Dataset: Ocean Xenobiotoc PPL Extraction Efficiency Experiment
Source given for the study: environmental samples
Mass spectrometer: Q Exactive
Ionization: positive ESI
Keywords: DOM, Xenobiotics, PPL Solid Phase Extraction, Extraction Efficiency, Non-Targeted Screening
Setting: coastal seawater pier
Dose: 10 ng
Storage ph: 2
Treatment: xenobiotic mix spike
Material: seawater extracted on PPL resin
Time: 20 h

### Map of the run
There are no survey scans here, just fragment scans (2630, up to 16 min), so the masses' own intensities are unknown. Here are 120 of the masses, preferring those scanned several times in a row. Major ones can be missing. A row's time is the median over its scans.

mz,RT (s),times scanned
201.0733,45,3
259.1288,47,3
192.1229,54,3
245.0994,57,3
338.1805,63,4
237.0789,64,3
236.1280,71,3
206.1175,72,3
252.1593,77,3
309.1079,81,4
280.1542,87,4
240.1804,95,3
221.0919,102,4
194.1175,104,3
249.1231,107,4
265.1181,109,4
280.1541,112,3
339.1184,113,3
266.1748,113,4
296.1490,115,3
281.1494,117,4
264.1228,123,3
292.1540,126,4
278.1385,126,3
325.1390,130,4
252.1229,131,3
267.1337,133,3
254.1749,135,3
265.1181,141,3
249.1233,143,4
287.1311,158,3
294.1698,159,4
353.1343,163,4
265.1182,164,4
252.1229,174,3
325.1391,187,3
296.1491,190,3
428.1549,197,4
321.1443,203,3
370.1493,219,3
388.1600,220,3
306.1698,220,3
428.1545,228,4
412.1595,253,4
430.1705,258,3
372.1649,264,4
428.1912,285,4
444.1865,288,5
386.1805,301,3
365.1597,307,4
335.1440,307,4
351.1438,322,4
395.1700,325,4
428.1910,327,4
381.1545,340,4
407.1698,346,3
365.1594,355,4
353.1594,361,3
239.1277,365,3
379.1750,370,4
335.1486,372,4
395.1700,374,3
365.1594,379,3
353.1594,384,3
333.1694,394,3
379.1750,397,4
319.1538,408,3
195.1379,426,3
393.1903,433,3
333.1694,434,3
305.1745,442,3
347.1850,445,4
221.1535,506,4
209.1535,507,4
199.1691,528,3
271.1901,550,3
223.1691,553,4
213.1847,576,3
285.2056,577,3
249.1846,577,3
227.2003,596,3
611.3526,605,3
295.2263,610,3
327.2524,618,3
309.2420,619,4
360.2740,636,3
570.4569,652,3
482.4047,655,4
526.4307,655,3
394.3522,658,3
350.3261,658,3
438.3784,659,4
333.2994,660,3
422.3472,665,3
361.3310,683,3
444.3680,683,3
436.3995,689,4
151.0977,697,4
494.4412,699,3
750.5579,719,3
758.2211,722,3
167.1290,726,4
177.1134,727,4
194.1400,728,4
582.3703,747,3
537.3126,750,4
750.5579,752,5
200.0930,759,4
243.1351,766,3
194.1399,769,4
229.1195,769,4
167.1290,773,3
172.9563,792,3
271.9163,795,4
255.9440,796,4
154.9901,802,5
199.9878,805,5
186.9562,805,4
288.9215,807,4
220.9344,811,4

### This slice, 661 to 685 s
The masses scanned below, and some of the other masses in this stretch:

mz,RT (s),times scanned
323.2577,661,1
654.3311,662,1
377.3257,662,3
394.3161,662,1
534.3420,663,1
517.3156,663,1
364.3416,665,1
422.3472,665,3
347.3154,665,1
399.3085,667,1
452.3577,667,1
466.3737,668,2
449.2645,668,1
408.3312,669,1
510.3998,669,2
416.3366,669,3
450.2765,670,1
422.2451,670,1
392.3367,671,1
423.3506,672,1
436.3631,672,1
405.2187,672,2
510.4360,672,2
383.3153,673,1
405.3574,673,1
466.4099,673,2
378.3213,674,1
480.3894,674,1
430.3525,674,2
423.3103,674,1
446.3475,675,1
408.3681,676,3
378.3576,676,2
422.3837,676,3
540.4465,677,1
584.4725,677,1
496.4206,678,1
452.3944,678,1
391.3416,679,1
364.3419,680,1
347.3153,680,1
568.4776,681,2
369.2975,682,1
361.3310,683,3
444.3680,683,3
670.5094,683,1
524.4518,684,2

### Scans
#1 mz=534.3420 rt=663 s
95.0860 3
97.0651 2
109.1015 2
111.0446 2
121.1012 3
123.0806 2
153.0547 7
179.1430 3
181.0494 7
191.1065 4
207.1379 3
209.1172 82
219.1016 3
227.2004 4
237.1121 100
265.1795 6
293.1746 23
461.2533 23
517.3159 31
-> Likely formula C30H44O7 ([M+NH4]+, ion C30H48NO7+). Confidence 0.93.
Assigned peaks: 517.3159 C30H45O7+; 461.2533 C26H37O7+; 237.1121 C13H17O4+; 227.2004 C14H27O2+; 209.1172 C12H17O3+; 191.1065 C12H15O2+; 181.0494 C9H9O4+; 153.0547 C8H9O3+

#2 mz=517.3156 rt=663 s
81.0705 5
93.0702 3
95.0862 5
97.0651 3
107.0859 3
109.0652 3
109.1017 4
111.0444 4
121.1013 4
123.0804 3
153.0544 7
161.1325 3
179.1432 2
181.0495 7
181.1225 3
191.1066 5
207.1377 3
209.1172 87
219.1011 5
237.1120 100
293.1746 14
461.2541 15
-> Elutes with scan 1, and together they fit one molecule, C30H44O7, as [M+NH4]+ there and [M+H]+ here. The ion is then C30H45O7+.
Assigned peaks: 461.2541 C26H37O7+; 237.1120 C13H17O4+; 209.1172 C12H17O3+; 191.1066 C12H15O2+; 181.0495 C9H9O4+; 153.0544 C8H9O3+; 121.1013 C9H13+; 111.0444 C6H7O2+; 95.0862 C7H11+; 81.0705 C6H9+

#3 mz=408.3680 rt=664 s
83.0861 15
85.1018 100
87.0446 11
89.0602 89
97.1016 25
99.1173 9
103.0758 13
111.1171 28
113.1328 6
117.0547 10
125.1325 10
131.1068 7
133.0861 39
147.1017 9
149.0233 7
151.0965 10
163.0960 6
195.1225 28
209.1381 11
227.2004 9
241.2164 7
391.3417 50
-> Tentatively 2-[2-[2-(2-tetradecoxyethoxy)ethoxy]ethoxy]ethanol, CCCCCCCCCCCCCCOCCOCCOCCOCCO or a related isomer (C22H46O5, [M+NH4]+). Confidence 0.51. Class: Organooxygen compounds.
Structure candidates for C22H46O5 [M+NH4]+, most likely first: 2-[2-[2-(2-tetradecoxyethoxy)ethoxy]ethoxy]ethanol, CCCCCCCCCCCCCCOCCOCCOCCOCCO 0.05; 1-[2-[2-[2-(2-methoxyethoxy)ethoxy]ethoxy]ethoxy]tridecane, CCCCCCCCCCCCCOCCOCCOCCOCCOC 0.04; CCCCCCCCCCCCCOCCCOCCOCCOCCO (in silico) 0.03; other 0.88
Assigned peaks: 209.1381 C9H21O5+; 195.1225 C8H19O5+; 163.0960 C7H15O4+; 151.0965 C6H15O4+; 147.1017 C7H15O3+; 131.1068 C7H15O2+; 125.1325 C9H17+; 117.0547 C5H9O3+; 113.1328 C8H17+; 111.1171 C8H15+; 103.0758 C5H11O2+; 99.1173 C7H15+; 97.1016 C7H13+; 87.0446 C4H7O2+; 85.1018 C6H13+; 83.0861 C6H11+

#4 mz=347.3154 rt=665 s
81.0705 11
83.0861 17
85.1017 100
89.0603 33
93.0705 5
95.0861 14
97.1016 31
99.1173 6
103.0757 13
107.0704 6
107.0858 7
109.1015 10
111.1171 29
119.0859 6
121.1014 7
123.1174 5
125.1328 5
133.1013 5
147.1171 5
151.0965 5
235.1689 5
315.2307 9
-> Likely formula C20H42O4 ([M+H]+, ion C20H43O4+). Confidence 0.87.
Assigned peaks: 151.0965 C6H15O4+; 147.1171 C11H15+; 133.1013 C10H13+; 125.1328 C9H17+; 123.1174 C9H15+; 121.1014 C9H13+; 119.0859 C9H11+; 111.1171 C8H15+; 109.1015 C8H13+; 107.0858 C8H11+; 107.0704 C4H11O3+; 103.0757 C5H11O2+; 99.1173 C7H15+; 97.1016 C7H13+; 95.0861 C7H11+; 93.0705 C7H9+; 85.1017 C6H13+; 83.0861 C6H11+; 81.0705 C6H9+

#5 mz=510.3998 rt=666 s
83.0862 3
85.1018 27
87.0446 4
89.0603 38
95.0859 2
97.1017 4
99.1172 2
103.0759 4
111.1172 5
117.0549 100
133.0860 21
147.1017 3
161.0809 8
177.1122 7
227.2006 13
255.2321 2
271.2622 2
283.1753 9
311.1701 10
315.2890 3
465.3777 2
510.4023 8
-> Tentatively CCCCCCCCCCCCCOCCOCCOCCOCCOCCOCC(=O)OC or a related isomer (C26H52O8, [M+NH4]+). Confidence 0.51. Class: Carboxylic acids and derivatives.
Assigned peaks: 510.4023 precursor; 311.1701 C13H27O8+; 283.1753 C12H27O7+; 227.2006 C14H27O2+; 177.1122 C8H17O4+; 161.0809 C7H13O4+; 133.0860 C6H13O3+; 117.0549 C5H9O3+; 111.1172 C8H15+; 97.1017 C7H13+; 89.0603 C4H9O2+; 85.1018 C6H13+

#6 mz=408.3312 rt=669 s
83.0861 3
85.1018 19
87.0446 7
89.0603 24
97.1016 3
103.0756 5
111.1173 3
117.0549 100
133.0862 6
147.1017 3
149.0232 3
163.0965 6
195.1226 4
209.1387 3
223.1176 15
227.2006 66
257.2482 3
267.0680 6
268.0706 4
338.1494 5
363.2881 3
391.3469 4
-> Tentatively methyl 2-[2-[2-(2-dodecoxyethoxy)ethoxy]ethoxy]acetate, CCCCCCCCCCCCOCCOCCOCCOCC(=O)OC or a related isomer (C21H42O6, [M+NH4]+). Confidence 0.69. Class: Carboxylic acids and derivatives.
Assigned peaks: 223.1176 C9H19O6+; 195.1226 C8H19O5+; 163.0965 C7H15O4+; 117.0549 C5H9O3+; 103.0756 C5H11O2+; 87.0446 C4H7O2+; 85.1018 C6H13+

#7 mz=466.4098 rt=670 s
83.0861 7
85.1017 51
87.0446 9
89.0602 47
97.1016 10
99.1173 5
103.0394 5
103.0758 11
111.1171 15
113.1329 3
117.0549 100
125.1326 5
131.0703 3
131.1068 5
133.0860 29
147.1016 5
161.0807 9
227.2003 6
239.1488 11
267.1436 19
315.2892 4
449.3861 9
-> Tentatively CCCCCCCCCCCCCCCOCCOCCOCCOCCOCCO or a related isomer (C25H52O6, [M+NH4]+). Confidence 0.52.
Structure candidates for C25H52O6 [M+NH4]+, most likely first: CCCCCCCCCCCCCCCOCCOCCOCCOCCOCCO 0.27; other 0.73
Assigned peaks: 449.3861 C25H53O6+; 239.1488 C10H23O6+; 227.2003 C14H27O2+; 161.0807 C7H13O4+; 147.1016 C7H15O3+; 131.1068 C7H15O2+; 125.1326 C9H17+; 117.0549 C5H9O3+; 111.1171 C8H15+; 103.0758 C5H11O2+; 103.0394 C4H7O3+; 99.1173 C7H15+; 97.1016 C7H13+; 87.0446 C4H7O2+; 85.1017 C6H13+; 83.0861 C6H11+

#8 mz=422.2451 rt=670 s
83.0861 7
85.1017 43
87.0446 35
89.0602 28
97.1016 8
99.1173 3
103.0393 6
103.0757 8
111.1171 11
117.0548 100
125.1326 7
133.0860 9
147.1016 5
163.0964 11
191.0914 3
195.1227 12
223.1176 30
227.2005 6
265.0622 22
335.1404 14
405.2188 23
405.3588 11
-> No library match. No confident formula. Fragments with one fitting formula: 147.1016 C7H15O3+, 133.0860 C6H13O3+, 125.1326 C9H17+, 117.0548 C5H9O3+, 111.1171 C8H15+, 103.0757 C5H11O2+, 103.0393 C4H7O3+, 97.1016 C7H13+, 89.0602 C4H9O2+, 87.0446 C4H7O2+, 85.1017 C6H13+, 83.0861 C6H11+.

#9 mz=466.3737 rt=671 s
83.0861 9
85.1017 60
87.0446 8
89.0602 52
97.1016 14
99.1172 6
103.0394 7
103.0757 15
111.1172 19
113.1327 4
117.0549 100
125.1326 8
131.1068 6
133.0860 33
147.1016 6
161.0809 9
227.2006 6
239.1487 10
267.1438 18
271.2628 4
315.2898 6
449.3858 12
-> Tentatively CCCCCCCCCCCCCOCCOCCOCCOCCOCC(=O)OC or a related isomer (C24H48O7, [M+NH4]+). Confidence 0.59. Class: Carboxylic acids and derivatives.
Assigned peaks: 315.2898 C19H39O3+; 267.1438 C11H23O7+; 239.1487 C10H23O6+; 227.2006 C14H27O2+; 161.0809 C7H13O4+; 147.1016 C7H15O3+; 131.1068 C7H15O2+; 125.1326 C9H17+; 117.0549 C5H9O3+; 113.1327 C8H17+; 111.1172 C8H15+; 103.0757 C5H11O2+; 103.0394 C4H7O3+; 99.1172 C7H15+; 97.1016 C7H13+; 87.0446 C4H7O2+; 85.1017 C6H13+; 83.0861 C6H11+

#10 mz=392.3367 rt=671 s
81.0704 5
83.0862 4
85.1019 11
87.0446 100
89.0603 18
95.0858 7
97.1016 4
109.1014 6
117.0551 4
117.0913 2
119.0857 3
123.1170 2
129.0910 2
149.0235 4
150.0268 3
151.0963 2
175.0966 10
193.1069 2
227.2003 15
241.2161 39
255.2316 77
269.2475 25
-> Ion formula probably C21H46NO5+. Some main peaks are unassigned, so the spectrum may be mixed.

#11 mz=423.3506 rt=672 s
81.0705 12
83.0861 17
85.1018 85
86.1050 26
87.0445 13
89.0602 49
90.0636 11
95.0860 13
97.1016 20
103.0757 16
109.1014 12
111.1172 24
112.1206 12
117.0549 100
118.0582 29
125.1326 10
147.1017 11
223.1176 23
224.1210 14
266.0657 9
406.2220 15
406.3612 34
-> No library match. No confident formula. Fragments with one fitting formula: 147.1017 C7H15O3+, 125.1326 C9H17+, 117.0549 C5H9O3+, 111.1172 C8H15+, 109.1014 C8H13+, 103.0757 C5H11O2+, 97.1016 C7H13+, 95.0860 C7H11+, 89.0602 C4H9O2+, 87.0445 C4H7O2+, 85.1018 C6H13+, 83.0861 C6H11+, 81.0705 C6H9+.

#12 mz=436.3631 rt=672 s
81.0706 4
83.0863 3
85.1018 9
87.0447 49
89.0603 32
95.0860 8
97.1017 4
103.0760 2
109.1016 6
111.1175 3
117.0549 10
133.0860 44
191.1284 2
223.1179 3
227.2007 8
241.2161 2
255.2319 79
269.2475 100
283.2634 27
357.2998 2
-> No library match. Tentative formulas, best first: C23H50NO6+, score 0.57. Top candidate: [M+NH4]+ of C23H46O6. If C23H50NO6+: fragments: 227.2007 C14H27O2+, 117.0549 C5H9O3+, 109.1016 C8H13+, 95.0860 C7H11+, 87.0447 C4H7O2+, 85.1018 C6H13+.

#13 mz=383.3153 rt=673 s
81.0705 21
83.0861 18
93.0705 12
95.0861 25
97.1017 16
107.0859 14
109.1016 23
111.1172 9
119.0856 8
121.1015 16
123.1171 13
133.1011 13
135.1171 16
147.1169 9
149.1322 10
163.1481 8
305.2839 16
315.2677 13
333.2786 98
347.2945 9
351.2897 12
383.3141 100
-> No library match. No confident formula. Precursor loses CH4O to 351.2897. Fragments with one fitting formula: 147.1169 C11H15+, 135.1171 C10H15+, 133.1011 C10H13+, 123.1171 C9H15+, 121.1015 C9H13+, 119.0856 C9H11+, 111.1172 C8H15+, 109.1016 C8H13+, 107.0859 C8H11+, 97.1017 C7H13+, 95.0861 C7H11+, 93.0705 C7H9+, 83.0861 C6H11+, 81.0705 C6H9+.

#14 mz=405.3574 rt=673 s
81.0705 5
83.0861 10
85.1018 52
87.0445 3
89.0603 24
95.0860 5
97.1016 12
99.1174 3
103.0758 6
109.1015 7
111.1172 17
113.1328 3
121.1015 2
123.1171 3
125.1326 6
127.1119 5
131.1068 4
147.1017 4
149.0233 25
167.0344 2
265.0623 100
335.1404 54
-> Ion formula probably C23H49O5+.

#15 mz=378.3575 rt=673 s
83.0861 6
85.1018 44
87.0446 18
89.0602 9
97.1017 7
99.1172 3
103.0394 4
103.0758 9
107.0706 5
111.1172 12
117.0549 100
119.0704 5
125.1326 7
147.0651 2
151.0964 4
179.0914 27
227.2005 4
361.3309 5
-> Likely formula C21H44O4 ([M+NH4]+, ion C21H48NO4+). This scan alone may not settle the call. Confidence 0.87.
Assigned peaks: 125.1326 C9H17+; 119.0704 C5H11O3+; 117.0549 C5H9O3+; 111.1172 C8H15+; 107.0706 C4H11O3+; 103.0758 C5H11O2+; 97.1017 C7H13+; 87.0446 C4H7O2+; 85.1018 C6H13+; 83.0861 C6H11+

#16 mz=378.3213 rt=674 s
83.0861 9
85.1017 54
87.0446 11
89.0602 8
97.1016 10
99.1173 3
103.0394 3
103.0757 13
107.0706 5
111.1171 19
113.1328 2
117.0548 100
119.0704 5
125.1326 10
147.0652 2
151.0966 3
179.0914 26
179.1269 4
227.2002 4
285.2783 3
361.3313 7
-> Tentatively methyl 2-[2-(2-tridecoxyethoxy)ethoxy]acetate, CCCCCCCCCCCCCOCCOCCOCC(=O)OC or a related isomer (C20H40O5, [M+NH4]+). Confidence 0.51.
Assigned peaks: 179.0914 C7H15O5+; 125.1326 C9H17+; 119.0704 C5H11O3+; 117.0548 C5H9O3+; 111.1171 C8H15+; 107.0706 C4H11O3+; 103.0757 C5H11O2+; 97.1016 C7H13+; 87.0446 C4H7O2+; 85.1017 C6H13+; 83.0861 C6H11+

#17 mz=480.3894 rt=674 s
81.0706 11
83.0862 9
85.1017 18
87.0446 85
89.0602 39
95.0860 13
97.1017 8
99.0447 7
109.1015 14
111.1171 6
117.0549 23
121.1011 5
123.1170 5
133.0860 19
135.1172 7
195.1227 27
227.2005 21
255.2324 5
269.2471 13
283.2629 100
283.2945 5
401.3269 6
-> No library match. No confident formula. Fragments with one fitting formula: 135.1172 C10H15+, 133.0860 C6H13O3+, 121.1011 C9H13+, 117.0549 C5H9O3+, 111.1171 C8H15+, 109.1015 C8H13+, 99.0447 C5H7O2+, 97.1017 C7H13+, 95.0860 C7H11+, 89.0602 C4H9O2+, 87.0446 C4H7O2+, 85.1017 C6H13+, 83.0862 C6H11+, 81.0706 C6H9+.

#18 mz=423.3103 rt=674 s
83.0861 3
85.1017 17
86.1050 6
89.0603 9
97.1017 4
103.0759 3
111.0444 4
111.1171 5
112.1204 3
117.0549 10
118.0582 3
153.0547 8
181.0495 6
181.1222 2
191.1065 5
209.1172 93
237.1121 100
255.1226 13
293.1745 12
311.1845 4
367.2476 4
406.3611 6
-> Likely formula C25H42O5 ([M+H]+, ion C25H43O5+). Confidence 0.82.
Assigned peaks: 255.1226 C13H19O5+; 237.1121 C13H17O4+; 209.1172 C12H17O3+; 191.1065 C12H15O2+; 181.0495 C9H9O4+; 153.0547 C8H9O3+; 117.0549 C5H9O3+; 111.1171 C8H15+; 97.1017 C7H13+; 85.1017 C6H13+

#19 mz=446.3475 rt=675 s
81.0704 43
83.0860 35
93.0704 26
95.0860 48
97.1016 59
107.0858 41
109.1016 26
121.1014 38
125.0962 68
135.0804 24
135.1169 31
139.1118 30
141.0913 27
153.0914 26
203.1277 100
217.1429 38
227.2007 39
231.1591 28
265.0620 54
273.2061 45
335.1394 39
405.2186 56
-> Likely formula C24H44O6 ([M+NH4]+, ion C24H48NO6+). Confidence 0.95. Class: Fatty Acyls.
Structure candidates for C24H44O6 [M+NH4]+, most likely first: O=C(O)CCCCCCCCCCCCCOC(=O)CCCCCCCCC(=O)O (in silico) 0.12; other 0.88
Assigned peaks: 273.2061 C15H29O4+; 231.1591 C12H23O4+; 227.2007 C14H27O2+; 203.1277 C10H19O4+; 153.0914 C9H13O2+; 141.0913 C8H13O2+; 139.1118 C9H15O+; 135.1169 C10H15+; 135.0804 C9H11O+; 125.0962 C8H13O+; 121.1014 C9H13+; 109.1016 C8H13+; 107.0858 C8H11+; 97.1016 C7H13+; 95.0860 C7H11+; 93.0704 C7H9+; 83.0860 C6H11+; 81.0704 C6H9+

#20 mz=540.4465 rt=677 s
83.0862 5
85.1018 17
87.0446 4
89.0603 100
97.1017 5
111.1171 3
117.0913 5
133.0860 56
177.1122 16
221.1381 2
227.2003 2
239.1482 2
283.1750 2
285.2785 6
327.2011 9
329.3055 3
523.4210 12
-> Tentatively CCCCCCCCCCCCCCOCCOCCOCCOCCOCCOCCOCCO or a related isomer (C28H58O8, [M+NH4]+). Confidence 0.53. Class: Organooxygen compounds.
Assigned peaks: 523.4210 C28H59O8+; 117.0913 C6H13O2+; 97.1017 C7H13+; 85.1018 C6H13+; 83.0862 C6H11+

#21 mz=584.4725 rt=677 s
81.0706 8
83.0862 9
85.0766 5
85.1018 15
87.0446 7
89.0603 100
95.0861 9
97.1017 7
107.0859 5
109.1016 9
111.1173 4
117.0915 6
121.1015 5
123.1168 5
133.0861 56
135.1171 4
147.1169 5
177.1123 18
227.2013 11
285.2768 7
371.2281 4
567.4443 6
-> Tentatively CCCCCCCCCCCCCCOCCOCCOCCOCCOCCOCCOCCOCCO or a related isomer (C30H62O9, [M+NH4]+). Confidence 0.61. Class: Organooxygen compounds.
Assigned peaks: 371.2281 C16H35O9+; 227.2013 C14H27O2+; 177.1123 C8H17O4+; 147.1169 C11H15+; 135.1171 C10H15+; 133.0861 C6H13O3+; 123.1168 C9H15+; 121.1015 C9H13+; 117.0915 C6H13O2+; 111.1173 C8H15+; 109.1016 C8H13+; 107.0859 C8H11+; 97.1017 C7H13+; 95.0861 C7H11+; 89.0603 C4H9O2+; 87.0446 C4H7O2+; 85.1018 C6H13+; 83.0862 C6H11+; 81.0706 C6H9+

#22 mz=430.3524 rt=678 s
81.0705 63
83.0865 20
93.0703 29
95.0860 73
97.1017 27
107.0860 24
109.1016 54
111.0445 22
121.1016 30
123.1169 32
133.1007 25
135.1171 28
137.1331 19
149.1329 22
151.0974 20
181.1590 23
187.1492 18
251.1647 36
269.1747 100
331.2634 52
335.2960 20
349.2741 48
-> Likely formula C24H44O5 ([M+NH4]+, ion C24H48NO5+). Confidence 0.72.
Assigned peaks: 349.2741 C22H37O3+; 335.2960 C22H39O2+; 331.2634 C22H35O2+; 187.1492 C14H19+; 181.1590 C12H21O+; 151.0974 C6H15O4+; 149.1329 C11H17+; 137.1331 C10H17+; 135.1171 C10H15+; 133.1007 C10H13+; 123.1169 C9H15+; 121.1016 C9H13+; 111.0445 C6H7O2+; 109.1016 C8H13+; 107.0860 C8H11+; 97.1017 C7H13+; 95.0860 C7H11+; 93.0703 C7H9+; 83.0865 C6H11+; 81.0705 C6H9+

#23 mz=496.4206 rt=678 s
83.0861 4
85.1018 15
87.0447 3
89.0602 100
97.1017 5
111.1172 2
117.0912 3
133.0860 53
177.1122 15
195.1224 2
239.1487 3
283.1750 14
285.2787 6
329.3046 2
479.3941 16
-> Tentatively 3,6,9,12,15,18-Hexaoxadotriacontan-1-ol, CCCCCCCCCCCCCCOCCOCCOCCOCCOCCOCCO or a related isomer (C26H54O7, [M+NH4]+). Confidence 0.59. Class: Organooxygen compounds.
Assigned peaks: 283.1750 C12H27O7+; 97.1017 C7H13+; 85.1018 C6H13+

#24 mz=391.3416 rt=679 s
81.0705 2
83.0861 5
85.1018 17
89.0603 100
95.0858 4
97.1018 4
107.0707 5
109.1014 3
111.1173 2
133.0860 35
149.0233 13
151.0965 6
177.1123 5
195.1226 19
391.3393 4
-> This mass peaks at the same time as that of scan 3, and together they fit one molecule, C22H46O5, as [M+NH4]+ there and [M+H]+ here. Tentatively 2-[2-[2-(2-tetradecoxyethoxy)ethoxy]ethoxy]ethanol, CCCCCCCCCCCCCCOCCOCCOCCOCCO or a related isomer (C22H46O5, [M+H]+). Confidence 0.69. Class: Organooxygen compounds.
Assigned peaks: 391.3393 precursor; 195.1226 C8H19O5+; 151.0965 C6H15O4+; 107.0707 C4H11O3+; 97.1018 C7H13+; 85.1018 C6H13+; 83.0861 C6H11+

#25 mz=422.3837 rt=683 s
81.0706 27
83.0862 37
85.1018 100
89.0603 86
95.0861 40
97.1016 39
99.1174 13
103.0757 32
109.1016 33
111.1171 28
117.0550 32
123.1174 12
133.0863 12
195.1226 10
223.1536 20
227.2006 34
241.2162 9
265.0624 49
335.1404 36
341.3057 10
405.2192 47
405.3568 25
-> Likely formula C23H48O5 ([M+NH4]+, ion C23H52NO5+). Confidence 0.76.
Assigned peaks: 341.3057 C21H41O3+; 227.2006 C14H27O2+; 195.1226 C8H19O5+; 123.1174 C9H15+; 117.0550 C5H9O3+; 111.1171 C8H15+; 109.1016 C8H13+; 103.0757 C5H11O2+; 99.1174 C7H15+; 97.1016 C7H13+; 95.0861 C7H11+; 85.1018 C6H13+; 83.0862 C6H11+; 81.0706 C6H9+

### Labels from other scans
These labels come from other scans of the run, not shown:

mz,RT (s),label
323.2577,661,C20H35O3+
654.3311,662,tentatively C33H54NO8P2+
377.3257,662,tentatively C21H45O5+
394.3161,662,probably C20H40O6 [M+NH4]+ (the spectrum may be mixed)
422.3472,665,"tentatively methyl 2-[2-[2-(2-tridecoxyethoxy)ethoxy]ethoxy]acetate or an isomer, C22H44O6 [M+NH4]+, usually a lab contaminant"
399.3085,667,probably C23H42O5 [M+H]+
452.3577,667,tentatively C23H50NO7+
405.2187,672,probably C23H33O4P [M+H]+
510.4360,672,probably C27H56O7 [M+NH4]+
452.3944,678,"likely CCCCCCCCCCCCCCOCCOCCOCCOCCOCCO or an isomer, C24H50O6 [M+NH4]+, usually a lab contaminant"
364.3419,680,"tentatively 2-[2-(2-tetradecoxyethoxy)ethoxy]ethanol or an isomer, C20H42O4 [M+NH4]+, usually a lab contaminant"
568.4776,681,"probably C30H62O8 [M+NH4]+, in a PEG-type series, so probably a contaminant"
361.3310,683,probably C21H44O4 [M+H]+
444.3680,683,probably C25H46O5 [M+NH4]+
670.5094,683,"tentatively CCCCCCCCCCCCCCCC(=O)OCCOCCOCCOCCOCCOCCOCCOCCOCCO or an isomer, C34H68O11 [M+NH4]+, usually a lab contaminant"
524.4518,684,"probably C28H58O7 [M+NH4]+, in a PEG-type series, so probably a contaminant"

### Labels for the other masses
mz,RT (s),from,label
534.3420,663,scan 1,probably C30H44O7 [M+NH4]+
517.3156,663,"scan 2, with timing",probably [M+H]+ of the molecule that gives 534.3420 (C30H44O7)
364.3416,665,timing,probably [M+NH4]+ of the molecule that gives 347.3154 (C20H42O4)
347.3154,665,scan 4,probably C20H42O4 [M+H]+
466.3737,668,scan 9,"tentatively CCCCCCCCCCCCCOCCOCCOCCOCCOCC(=O)OC or an isomer, C24H48O7 [M+NH4]+, usually a lab contaminant"
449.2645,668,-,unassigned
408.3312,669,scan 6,"tentatively methyl 2-[2-[2-(2-dodecoxyethoxy)ethoxy]ethoxy]acetate or an isomer, C21H42O6 [M+NH4]+, usually a lab contaminant"
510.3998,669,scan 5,"tentatively CCCCCCCCCCCCCOCCOCCOCCOCCOCCOCC(=O)OC or an isomer, C26H52O8 [M+NH4]+, usually a lab contaminant"
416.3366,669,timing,probably [M+NH4]+ of the molecule that gives 399.3085 (C23H42O5)
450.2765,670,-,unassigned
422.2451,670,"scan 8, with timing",probably [M+NH4]+ of the molecule that gives 405.2187 (C23H33O4P)
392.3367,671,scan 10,tentatively C21H46NO5+ (the spectrum may be mixed)
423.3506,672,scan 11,unassigned
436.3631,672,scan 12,unassigned
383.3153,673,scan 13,unassigned
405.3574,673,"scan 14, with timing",probably [M+H]+ of the molecule that gives 422.3837 (C23H48O5)
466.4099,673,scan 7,"tentatively CCCCCCCCCCCCCCCOCCOCCOCCOCCOCCO or an isomer, C25H52O6 [M+NH4]+, usually a lab contaminant"
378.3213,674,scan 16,"tentatively methyl 2-[2-(2-tridecoxyethoxy)ethoxy]acetate or an isomer, C20H40O5 [M+NH4]+, usually a lab contaminant"
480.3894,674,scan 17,unassigned
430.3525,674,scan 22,probably C24H44O5 [M+NH4]+
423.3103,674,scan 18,probably C25H42O5 [M+H]+
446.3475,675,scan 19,probably C24H44O6 [M+NH4]+
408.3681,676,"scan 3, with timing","probably [M+NH4]+ of the molecule that gives 391.3416 (C22H46O5), usually a lab contaminant"
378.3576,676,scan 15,probably C21H44O4 [M+NH4]+
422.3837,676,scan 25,probably C23H48O5 [M+NH4]+
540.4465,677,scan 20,"tentatively CCCCCCCCCCCCCCOCCOCCOCCOCCOCCOCCOCCO or an isomer, C28H58O8 [M+NH4]+, usually a lab contaminant"
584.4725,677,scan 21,"tentatively CCCCCCCCCCCCCCOCCOCCOCCOCCOCCOCCOCCOCCO or an isomer, C30H62O9 [M+NH4]+, usually a lab contaminant"
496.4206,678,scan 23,"tentatively 3,6,9,12,15,18-Hexaoxadotriacontan-1-ol or an isomer, C26H54O7 [M+NH4]+, usually a lab contaminant"
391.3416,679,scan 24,"tentatively 2-[2-[2-(2-tetradecoxyethoxy)ethoxy]ethoxy]ethanol or an isomer, C22H46O5 [M+H]+, usually a lab contaminant"
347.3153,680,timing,"probably [M+H]+ of the molecule that gives 364.3419 (tentatively 2-[2-(2-tetradecoxyethoxy)ethoxy]ethanol or an isomer), usually a lab contaminant"
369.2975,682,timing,"probably [M+Na]+ of the molecule that gives 364.3419 (tentatively 2-[2-(2-tetradecoxyethoxy)ethoxy]ethanol or an isomer), usually a lab contaminant"

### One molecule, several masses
- At 663 s, 2 masses probably come from one molecule, C30H44O7: 534.3420 [M+NH4]+ and 517.3156 [M+H]+.
- At 665 s, 2 masses probably come from one molecule, C20H42O4: 347.3154 [M+H]+ and 364.3416 [M+NH4]+.
- At 667 s, 2 masses probably come from one molecule, C23H42O5: 399.3085 [M+H]+ and 416.3366 [M+NH4]+.
- At 672 s, 2 masses probably come from one molecule, C23H33O4P: 405.2187 [M+H]+ and 422.2451 [M+NH4]+.
- At 676 s, 2 masses probably come from one molecule, C23H48O5: 422.3837 [M+NH4]+ and 405.3574 [M+H]+.
- At 679 s, 2 masses probably come from one molecule, tentatively 2-[2-[2-(2-tetradecoxyethoxy)ethoxy]ethoxy]ethanol or an isomer (C22H46O5), usually a lab contaminant: 391.3416 [M+H]+ and 408.3681 [M+NH4]+.
- At 680 s, 3 masses probably come from one molecule, tentatively 2-[2-(2-tetradecoxyethoxy)ethoxy]ethanol or an isomer (C20H42O4), usually a lab contaminant: 364.3419 [M+NH4]+, 347.3153 [M+H]+ and 369.2975 [M+Na]+.